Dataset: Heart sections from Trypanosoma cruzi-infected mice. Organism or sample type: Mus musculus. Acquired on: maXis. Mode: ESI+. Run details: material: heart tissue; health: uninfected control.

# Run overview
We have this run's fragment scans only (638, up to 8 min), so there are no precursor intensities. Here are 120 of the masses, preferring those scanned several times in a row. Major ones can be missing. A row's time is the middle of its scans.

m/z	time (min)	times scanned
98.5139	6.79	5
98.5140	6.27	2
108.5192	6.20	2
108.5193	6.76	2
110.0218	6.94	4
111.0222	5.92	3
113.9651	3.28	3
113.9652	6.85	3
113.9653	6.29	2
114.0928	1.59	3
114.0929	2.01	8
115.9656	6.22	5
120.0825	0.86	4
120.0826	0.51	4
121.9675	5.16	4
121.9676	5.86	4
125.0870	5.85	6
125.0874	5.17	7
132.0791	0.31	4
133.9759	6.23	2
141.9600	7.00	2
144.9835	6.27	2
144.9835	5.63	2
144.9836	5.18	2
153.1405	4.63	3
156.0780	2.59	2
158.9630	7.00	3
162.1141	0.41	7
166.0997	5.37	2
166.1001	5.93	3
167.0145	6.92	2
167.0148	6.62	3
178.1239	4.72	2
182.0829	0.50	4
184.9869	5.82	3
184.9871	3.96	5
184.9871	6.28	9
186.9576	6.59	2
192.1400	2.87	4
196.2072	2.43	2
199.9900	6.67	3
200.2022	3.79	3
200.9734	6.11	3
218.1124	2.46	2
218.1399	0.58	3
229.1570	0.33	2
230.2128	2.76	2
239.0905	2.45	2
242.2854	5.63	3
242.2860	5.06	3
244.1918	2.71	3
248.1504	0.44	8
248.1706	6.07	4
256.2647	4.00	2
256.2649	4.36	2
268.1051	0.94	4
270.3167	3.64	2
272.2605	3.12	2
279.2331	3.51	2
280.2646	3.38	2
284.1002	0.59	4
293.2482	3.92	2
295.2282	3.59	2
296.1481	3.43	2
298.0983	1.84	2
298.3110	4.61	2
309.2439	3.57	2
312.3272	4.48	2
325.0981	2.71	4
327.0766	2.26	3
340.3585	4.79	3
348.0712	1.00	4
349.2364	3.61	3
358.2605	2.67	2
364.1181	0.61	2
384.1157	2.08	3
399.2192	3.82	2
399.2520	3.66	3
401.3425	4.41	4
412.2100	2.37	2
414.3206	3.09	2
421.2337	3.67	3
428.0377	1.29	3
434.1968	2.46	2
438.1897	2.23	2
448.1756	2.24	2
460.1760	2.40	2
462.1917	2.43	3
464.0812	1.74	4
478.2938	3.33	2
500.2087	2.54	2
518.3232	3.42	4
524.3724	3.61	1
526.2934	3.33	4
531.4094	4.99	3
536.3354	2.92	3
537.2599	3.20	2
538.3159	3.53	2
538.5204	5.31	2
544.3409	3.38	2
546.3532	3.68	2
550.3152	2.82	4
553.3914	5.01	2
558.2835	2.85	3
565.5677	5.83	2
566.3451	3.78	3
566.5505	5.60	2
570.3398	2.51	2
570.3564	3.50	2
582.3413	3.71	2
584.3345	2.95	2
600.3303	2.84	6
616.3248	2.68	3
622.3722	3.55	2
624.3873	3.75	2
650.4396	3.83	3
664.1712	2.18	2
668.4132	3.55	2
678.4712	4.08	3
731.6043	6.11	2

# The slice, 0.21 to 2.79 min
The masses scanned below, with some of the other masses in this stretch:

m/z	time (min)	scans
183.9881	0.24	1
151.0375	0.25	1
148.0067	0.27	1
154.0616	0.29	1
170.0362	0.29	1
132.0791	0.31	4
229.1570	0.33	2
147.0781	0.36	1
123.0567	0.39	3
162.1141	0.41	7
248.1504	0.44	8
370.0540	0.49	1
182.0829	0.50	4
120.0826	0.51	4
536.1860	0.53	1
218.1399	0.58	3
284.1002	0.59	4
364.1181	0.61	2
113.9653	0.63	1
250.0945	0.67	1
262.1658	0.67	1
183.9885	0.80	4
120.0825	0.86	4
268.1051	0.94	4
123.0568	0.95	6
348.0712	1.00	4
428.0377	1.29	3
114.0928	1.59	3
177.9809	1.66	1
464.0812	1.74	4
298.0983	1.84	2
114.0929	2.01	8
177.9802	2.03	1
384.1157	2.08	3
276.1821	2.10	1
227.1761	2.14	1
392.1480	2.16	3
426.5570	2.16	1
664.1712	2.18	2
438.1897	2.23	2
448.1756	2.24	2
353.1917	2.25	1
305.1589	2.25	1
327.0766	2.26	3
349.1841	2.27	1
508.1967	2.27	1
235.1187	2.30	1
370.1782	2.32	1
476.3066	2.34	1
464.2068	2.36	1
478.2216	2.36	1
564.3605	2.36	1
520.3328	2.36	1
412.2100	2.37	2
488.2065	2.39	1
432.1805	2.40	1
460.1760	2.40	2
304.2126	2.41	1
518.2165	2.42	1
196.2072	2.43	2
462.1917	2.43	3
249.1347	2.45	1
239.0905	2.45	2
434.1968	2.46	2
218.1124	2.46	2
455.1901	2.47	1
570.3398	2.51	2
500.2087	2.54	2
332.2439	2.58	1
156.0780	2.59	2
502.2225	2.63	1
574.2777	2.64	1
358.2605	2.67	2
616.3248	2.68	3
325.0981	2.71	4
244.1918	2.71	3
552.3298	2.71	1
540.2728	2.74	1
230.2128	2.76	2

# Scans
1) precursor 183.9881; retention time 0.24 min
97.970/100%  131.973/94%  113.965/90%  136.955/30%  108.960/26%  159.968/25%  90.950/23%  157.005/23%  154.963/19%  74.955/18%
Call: Reads as inorganic or metal-containing ion.

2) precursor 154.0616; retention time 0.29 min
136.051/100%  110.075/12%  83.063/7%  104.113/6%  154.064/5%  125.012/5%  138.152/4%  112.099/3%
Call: Likely formula C6H7N3O2 ([M+H]+, ion C6H8N3O2+). A better scan would help confirm this.
Fragment ions: 136.051 C6H6N3O+; 154.064 C6H8N3O2+ (precursor)

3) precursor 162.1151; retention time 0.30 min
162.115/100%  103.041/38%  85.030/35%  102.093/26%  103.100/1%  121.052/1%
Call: By mass alone: 102.093 C5H12NO+. No formula scored well. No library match.

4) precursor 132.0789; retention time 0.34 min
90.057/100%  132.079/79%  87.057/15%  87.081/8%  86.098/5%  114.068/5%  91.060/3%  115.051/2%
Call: Neutral losses: CH3NO to 87.057. By mass alone: 90.057 C3H8NO2+, 87.057 C3H7N2O+. No formula scored well. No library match.

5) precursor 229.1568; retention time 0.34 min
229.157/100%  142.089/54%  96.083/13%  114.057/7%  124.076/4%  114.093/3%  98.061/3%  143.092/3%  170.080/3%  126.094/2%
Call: Tentatively Tmap, CC(C(=O)N1CCCC1C(=O)[O-])[N+](C)(C)C (C11H21N2O3, [M]+).
Chance of each structure: Tmap, CC(C(=O)N1CCCC1C(=O)[O-])[N+](C)(C)C as [M]+ (0.69); C[N+](C)(C)CCC(=O)N1CCCC1C(=O)O as [M]+ (in silico) (0.03); something else (0.28)
Fragment ions: 96.083 C6H10N+; 98.061 C5H8NO+; 114.057 C5H8NO2+; 114.093 C6H12NO+; 124.076 C7H10NO+; 142.089 C7H12NO2+; 229.157 C11H21N2O3+ (precursor)

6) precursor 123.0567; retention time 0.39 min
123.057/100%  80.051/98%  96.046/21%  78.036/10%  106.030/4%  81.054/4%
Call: Neutral losses: HCN to 96.046, HNCO to 80.051, CH3NO to 78.036. By mass alone: 96.046 C5H6NO+, 80.051 C5H6N+, 78.036 C5H4N+. No formula scored well. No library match.

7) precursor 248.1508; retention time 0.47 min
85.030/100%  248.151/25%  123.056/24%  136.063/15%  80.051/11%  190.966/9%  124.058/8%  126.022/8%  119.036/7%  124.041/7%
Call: A weak lead: CAR 4:0;O, C11H21NO5, [M+H]+. A better scan would help confirm this.
Fragment ions: 80.051 C5H6N+; 85.030 C4H5O2+; 119.036 C4H7O4+; 124.041 C6H6NO2+; 248.151 C11H22NO5+ (precursor)

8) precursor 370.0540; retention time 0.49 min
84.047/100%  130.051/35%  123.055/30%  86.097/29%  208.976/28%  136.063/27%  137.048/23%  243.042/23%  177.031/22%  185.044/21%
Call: Ion formula probably C10H14N5NaO7P+. This ion alone may not settle the call.
Fragment ions: 86.097 C5H12N+

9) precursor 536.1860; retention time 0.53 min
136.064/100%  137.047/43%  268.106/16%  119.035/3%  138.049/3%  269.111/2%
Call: Formula candidates: C17H35N3O14P+ 0.11. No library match.

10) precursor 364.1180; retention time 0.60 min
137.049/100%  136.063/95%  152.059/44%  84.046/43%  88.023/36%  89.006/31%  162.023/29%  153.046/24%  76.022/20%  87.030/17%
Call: By mass alone: 84.046 C4H6NO+. Often a marker: 84.046 (glutamate or glutamine fragment); isomers are possible. Formula candidates: C13H22N3O7S+ 0.10. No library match.

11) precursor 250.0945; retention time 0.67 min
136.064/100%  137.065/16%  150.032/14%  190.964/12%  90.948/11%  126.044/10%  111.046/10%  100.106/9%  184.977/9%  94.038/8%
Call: Likely formula C10H11N5O3 ([M+H]+, ion C10H12N5O3+).
Chance of each structure for C10H11N5O3 [M+H]+: Nc1ncnc2c1ncn2C1OC(CO)C2OC21 (0.10); 2-(6-aminopurin-9-yl)-5-methylideneoxolane-3,4-diol, C=C1OC(n2cnc3c(N)ncnc32)C(O)C1O (0.09); 3-(6-aminopurin-9-yl)-2,5-dioxabicyclo[2.2.1]heptan-7-ol, Nc1ncnc2c1ncn2C1OC2COC1C2O (0.03); something else (0.78)
Fragment ions: 111.046 C6H7O2+; 136.064 C5H6N5+; 150.032 C6H4N3O2+

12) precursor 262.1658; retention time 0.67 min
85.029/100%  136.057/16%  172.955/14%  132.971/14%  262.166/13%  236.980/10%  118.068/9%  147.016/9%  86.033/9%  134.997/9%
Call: Ion formula probably C12H24NO5+. A better scan would help confirm this.
Fragment ions: 85.029 C4H5O2+; 262.166 C12H24NO5+ (precursor)

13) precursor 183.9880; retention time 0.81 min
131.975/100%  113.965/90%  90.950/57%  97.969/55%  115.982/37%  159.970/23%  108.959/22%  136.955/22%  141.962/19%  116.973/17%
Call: Reads as inorganic or metal-containing ion.

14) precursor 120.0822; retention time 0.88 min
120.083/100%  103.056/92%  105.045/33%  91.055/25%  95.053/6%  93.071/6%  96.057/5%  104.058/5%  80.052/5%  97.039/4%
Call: Neutral losses: NH3 to 103.056. By mass alone: 103.056 C8H7+, 93.071 C7H9+, 91.055 C7H7+. Often a marker: 91.055 (benzyl or tropylium); isomers are possible. No formula scored well. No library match.

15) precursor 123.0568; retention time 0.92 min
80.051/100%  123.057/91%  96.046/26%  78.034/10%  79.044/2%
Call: Neutral losses: HCN to 96.046, HNCO to 80.051. By mass alone: 96.046 C5H6NO+, 80.051 C5H6N+. No formula scored well. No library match.

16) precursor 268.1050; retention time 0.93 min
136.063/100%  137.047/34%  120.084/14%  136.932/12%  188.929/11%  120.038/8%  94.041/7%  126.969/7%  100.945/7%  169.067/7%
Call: [M+H]+ of C10H13N5O4; probably Adenosine, Nc1ncnc2c1ncn2C1OC(CO)C(O)C1O or a near isomer. Class: Purine nucleosides.
Chance of each structure for C10H13N5O4 [M+H]+: Adenosine, Nc1ncnc2c1ncn2C1OC(CO)C(O)C1O (0.12); 2-(6-aminopurin-9-yl)-5-methoxyoxolane-3,4-diol, COC1OC(n2cnc3c(N)ncnc32)C(O)C1O (0.05); something else (0.83)
Fragment ions: 94.041 C4H4N3+; 136.063 C5H6N5+; 137.047 C5H5N4O+

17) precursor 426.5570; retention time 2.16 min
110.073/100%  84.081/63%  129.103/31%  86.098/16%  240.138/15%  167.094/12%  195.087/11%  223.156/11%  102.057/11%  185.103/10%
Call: By mass alone: 102.057 C4H8NO2+, 86.098 C5H12N+, 84.081 C5H10N+. Often a marker: 86.098 (leucine or isoleucine immonium), 84.081 (lysine or pipecolate immonium); isomers are possible. No formula scored well. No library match.

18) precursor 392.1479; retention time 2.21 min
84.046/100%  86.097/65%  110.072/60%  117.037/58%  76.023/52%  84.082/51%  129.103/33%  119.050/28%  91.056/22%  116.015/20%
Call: Tentatively Dimetotiazine, CC(CN1c2ccccc2Sc2ccc(S(=O)(=O)N(C)C)cc21)N(C)C or a related isomer (C19H25N3O2S2, [M+H]+).
Chance of each structure for C19H25N3O2S2 [M+H]+: Dimetotiazine, CC(CN1c2ccccc2Sc2ccc(S(=O)(=O)N(C)C)cc21)N(C)C (0.26); something else (0.74)
Fragment ions: 76.023 C2H6NS+; 84.046 C4H6NO+; 84.082 C5H10N+; 86.097 C5H12N+; 91.056 C7H7+; 110.072 C5H8N3+; 119.050 C8H7O+; 129.103 C6H13N2O+

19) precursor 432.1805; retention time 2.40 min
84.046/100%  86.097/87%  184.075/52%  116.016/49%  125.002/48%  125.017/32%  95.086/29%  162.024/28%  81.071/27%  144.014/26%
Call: By mass alone: 86.097 C5H12N+, 84.046 C4H6NO+, 81.071 C6H9+. Often a marker: 84.046 (glutamate or glutamine fragment); isomers are possible. Formula candidates: C18H30N3O7S+ 0.08. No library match.

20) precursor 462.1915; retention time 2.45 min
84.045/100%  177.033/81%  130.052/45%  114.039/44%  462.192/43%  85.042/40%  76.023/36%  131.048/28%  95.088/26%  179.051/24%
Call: Likely formula C19H31N3O8S ([M+H]+, ion C19H32N3O8S+).
Chance of each structure for C19H31N3O8S [M+H]+: CCCCCC1OC(=O)CC1SCC(NC(=O)CCC(N)C(=O)O)C(=O)NCC(=O)O (in silico) (0.08); CCCCC=CC(CC(=O)O)SCC(NC(=O)CCC(N)C(=O)O)C(=O)NCC(=O)O (in silico) (0.03); something else (0.89)
Fragment ions: 76.023 C2H6NS+; 84.045 C4H6NO+; 95.088 C7H11+; 114.039 C5H8NS+; 130.052 C5H8NO3+; 131.048 C4H7N2O3+; 177.033 C5H9N2O3S+; 462.192 C19H32N3O8S+ (precursor)

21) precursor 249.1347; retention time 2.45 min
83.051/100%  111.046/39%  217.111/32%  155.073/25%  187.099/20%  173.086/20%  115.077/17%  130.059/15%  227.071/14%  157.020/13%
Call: Ion formula probably C11H21O6+. A better scan would help confirm this.
Chance of each structure for C11H20O6 [M+H]+: 6-O-[2-(2-hydroxyethoxy)ethyl] 1-O-methyl hexanedioate, COC(=O)CCCCC(=O)OCCOCCO (in silico) (0.07); CCOC1(C)OC2C(C)OC(OC)C(O)C2O1 (0.04); something else (0.89)
Fragment ions: 83.051 C5H7O+; 111.046 C6H7O2+; 115.077 C6H11O2+; 155.073 C8H11O3+; 187.099 C9H15O4+; 217.111 C10H17O5+

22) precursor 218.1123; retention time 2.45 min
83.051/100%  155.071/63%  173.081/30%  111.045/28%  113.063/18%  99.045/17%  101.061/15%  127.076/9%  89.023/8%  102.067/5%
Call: By mass alone: 89.023 C3H5O3+. No formula scored well. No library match.

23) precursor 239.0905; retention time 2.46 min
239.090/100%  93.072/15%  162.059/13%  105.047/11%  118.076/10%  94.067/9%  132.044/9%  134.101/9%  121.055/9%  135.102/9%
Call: Ion formula probably C10H16NaO5+. This ion alone may not settle the call.

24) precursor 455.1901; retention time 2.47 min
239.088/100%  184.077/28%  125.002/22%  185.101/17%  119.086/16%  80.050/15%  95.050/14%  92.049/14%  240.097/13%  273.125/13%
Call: Tentatively Lactone G (AA-DEG), O=C1CCCCC(=O)OCCOCCO1 (C10H16O5, [2M+Na]+). This ion alone may not settle the call.
Fragment ions: 95.050 C6H7O+; 119.086 C9H11+; 239.088 C19H11+

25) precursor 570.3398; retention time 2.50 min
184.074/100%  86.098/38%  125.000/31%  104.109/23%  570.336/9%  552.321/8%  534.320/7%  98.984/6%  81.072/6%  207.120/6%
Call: By mass alone: 104.109 C5H14NO+, 86.098 C5H12N+, 81.072 C6H9+. Often a marker: 104.109 (choline); isomers are possible. No formula scored well. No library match.

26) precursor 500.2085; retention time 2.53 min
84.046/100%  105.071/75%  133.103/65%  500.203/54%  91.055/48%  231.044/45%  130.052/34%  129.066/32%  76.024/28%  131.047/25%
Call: By mass alone: 133.103 C10H13+, 130.052 C5H8NO3+, 105.071 C8H9+, 84.046 C4H6NO+. Often a marker: 84.046 (glutamate or glutamine fragment); isomers are possible. No formula scored well. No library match.

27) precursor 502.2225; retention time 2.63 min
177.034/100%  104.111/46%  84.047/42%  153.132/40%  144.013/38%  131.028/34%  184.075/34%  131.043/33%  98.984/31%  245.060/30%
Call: By mass alone: 84.047 C4H6NO+. Often a marker: 84.047 (glutamate or glutamine fragment); isomers are possible. No formula scored well. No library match.

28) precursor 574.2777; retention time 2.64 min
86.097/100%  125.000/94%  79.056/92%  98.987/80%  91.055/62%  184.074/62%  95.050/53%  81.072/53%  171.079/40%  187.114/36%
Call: By mass alone: 91.055 C7H7+, 86.097 C5H12N+, 79.056 C6H7+. Often a marker: 91.055 (benzyl or tropylium); isomers are possible. No formula scored well. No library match.

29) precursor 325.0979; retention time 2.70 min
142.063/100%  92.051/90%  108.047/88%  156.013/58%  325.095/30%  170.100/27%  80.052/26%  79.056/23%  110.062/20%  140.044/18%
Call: Tentatively CCOc1ncnc(NS(=O)(=O)c2ccc(N)cc2)c1OC or a related isomer (C13H16N4O4S, [M+H]+).
Chance of each structure for C13H16N4O4S [M+H]+: CCOc1ncnc(NS(=O)(=O)c2ccc(N)cc2)c1OC (0.18); CCOc1cc(NS(=O)(=O)c2ccc(N)cc2)nc(OC)n1 (in silico) (0.08); CCOc1nc(NS(=O)(=O)c2ccc(N)cc2)cc(OC)n1 (in silico) (0.03); something else (0.71)
Fragment ions: 79.056 C6H7+; 92.051 C6H6N+; 108.047 C6H6NO+; 110.062 C6H8NO+; 142.063 C5H8N3O2+; 156.013 C6H6NO2S+

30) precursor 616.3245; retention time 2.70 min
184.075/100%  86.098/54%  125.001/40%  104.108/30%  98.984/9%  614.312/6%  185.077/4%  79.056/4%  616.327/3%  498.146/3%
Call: A weak lead: LPC 22:6;O3, C30H50NO10P, [M+H]+.
Fragment ions: 86.098 C5H12N+; 98.984 H4O4P+; 104.108 C5H14NO+; 125.001 C2H6O4P+; 184.075 C5H15NO4P+; 616.327 C30H51NO10P+ (precursor)

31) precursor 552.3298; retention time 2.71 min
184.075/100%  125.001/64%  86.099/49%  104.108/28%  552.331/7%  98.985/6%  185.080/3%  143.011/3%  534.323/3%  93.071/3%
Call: A weak lead: PC 18:1;O, C26H50NO9P, [M+H]+.
Fragment ions: 98.985 H4O4P+; 104.108 C5H14NO+; 125.001 C2H6O4P+; 184.075 C5H15NO4P+; 552.331 C26H51NO9P+ (precursor)

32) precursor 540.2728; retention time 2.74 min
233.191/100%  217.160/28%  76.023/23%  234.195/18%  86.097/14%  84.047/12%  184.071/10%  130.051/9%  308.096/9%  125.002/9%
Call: Likely formula C26H41N3O7S ([M+H]+, ion C26H42N3O7S+).
Fragment ions: 76.023 C2H6NS+; 86.097 C5H12N+; 130.051 C5H8NO3+; 217.160 C15H21O+; 233.191 C16H25O+

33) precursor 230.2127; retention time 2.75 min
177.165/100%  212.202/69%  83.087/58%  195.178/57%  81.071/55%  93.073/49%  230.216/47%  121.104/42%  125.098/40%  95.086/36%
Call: Likely formula C13H27NO2 ([M+H]+, ion C13H28NO2+). Class: Fatty Acyls.
Chance of each structure for C13H27NO2 [M+H]+: NC(=O)CCCCCCCCCCCCO (in silico) (0.07); 13-amino-tridecanoic acid, NCCCCCCCCCCCCC(=O)O (0.05); 12-aminotridecanoic acid, CC(N)CCCCCCCCCCC(=O)O (0.05); something else (0.83)
Fragment ions: 81.071 C6H9+; 83.087 C6H11+; 95.086 C7H11+; 125.098 C8H13O+; 177.165 C13H21+; 195.178 C13H23O+; 212.202 C13H26NO+; 230.216 C13H28NO2+ (precursor)

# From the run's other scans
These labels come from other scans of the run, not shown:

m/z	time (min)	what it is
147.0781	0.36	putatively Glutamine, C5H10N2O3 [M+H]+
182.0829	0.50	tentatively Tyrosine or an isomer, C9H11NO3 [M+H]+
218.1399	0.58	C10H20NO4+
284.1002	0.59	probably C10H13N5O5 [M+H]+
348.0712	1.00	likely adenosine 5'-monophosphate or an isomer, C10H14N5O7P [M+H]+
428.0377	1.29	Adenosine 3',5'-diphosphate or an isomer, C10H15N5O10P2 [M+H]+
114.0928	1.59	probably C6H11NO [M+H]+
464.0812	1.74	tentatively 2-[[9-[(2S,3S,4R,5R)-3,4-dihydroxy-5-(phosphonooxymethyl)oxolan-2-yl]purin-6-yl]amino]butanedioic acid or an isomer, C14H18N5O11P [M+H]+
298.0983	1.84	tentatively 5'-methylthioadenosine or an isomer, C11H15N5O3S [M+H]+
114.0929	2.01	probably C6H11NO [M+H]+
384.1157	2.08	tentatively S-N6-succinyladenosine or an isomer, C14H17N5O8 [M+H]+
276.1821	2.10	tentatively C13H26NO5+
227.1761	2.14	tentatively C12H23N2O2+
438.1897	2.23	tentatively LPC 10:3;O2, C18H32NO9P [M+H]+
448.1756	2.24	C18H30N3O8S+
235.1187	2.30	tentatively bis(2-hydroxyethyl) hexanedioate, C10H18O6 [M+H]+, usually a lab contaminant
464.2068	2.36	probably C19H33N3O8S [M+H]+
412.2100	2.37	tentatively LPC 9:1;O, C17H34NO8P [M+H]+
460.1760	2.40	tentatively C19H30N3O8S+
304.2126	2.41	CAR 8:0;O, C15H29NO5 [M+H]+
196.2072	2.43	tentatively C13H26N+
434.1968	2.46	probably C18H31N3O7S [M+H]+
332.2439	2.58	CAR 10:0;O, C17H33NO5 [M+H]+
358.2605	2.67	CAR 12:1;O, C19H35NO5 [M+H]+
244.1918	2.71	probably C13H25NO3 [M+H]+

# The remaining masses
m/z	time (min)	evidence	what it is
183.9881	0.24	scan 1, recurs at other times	probably an inorganic or metal-containing ion (perhaps background, or a peak's tail)
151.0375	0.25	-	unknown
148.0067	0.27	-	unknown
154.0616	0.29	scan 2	probably C6H7N3O2 [M+H]+
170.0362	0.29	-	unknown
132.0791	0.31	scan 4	unknown
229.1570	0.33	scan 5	tentatively Tmap, C11H21N2O3 [M]+
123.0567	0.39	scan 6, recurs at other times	unknown (perhaps background, or a peak's tail)
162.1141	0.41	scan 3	unknown
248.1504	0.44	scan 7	tentatively CAR 4:0;O, C11H21NO5 [M+H]+
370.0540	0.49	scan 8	tentatively C10H14N5NaO7P+
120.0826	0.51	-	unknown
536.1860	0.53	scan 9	unknown
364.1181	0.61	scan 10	unknown
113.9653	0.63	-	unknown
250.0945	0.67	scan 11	probably C10H11N5O3 [M+H]+
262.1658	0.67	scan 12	tentatively C12H24NO5+
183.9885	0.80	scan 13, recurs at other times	probably an inorganic or metal-containing ion (perhaps background, or a peak's tail)
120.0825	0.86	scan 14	unknown
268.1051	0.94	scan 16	likely Adenosine or an isomer, C10H13N5O4 [M+H]+
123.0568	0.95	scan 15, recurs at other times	unknown (perhaps background, or a peak's tail)
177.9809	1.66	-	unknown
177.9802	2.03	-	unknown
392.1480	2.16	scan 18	tentatively Dimetotiazine or an isomer, C19H25N3O2S2 [M+H]+
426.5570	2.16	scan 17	unknown
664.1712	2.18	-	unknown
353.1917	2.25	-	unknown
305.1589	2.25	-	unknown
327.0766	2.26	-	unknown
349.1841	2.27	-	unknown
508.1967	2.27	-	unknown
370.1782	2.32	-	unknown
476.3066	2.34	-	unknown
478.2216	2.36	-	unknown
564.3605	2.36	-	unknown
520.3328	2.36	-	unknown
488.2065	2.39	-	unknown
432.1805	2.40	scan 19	unknown
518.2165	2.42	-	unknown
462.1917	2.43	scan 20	probably C19H31N3O8S [M+H]+
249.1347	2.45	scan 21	tentatively C11H21O6+
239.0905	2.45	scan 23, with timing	probably [M+Na]+ of the molecule that gives 455.1901 (tentatively Lactone G (AA-DEG)), usually a lab contaminant
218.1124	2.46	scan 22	unknown
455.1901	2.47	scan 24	tentatively Lactone G (AA-DEG), C10H16O5 [2M+Na]+, usually a lab contaminant
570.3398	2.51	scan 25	unknown
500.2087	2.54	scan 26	unknown
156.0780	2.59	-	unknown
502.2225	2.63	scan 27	unknown
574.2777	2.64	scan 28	unknown
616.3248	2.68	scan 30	tentatively LPC 22:6;O3, C30H50NO10P [M+H]+
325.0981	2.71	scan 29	tentatively CCOc1ncnc(NS(=O)(=O)c2ccc(N)cc2)c1OC or an isomer, C13H16N4O4S [M+H]+
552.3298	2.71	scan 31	tentatively PC 18:1;O, C26H50NO9P [M+H]+
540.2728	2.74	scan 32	probably C26H41N3O7S [M+H]+
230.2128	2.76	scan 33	probably C13H27NO2 [M+H]+

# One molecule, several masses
- At 2.47 min, 2 masses probably come from one molecule, tentatively Lactone G (AA-DEG) (C10H16O5), usually a lab contaminant: 455.1901 [2M+Na]+ and 239.0905 [M+Na]+.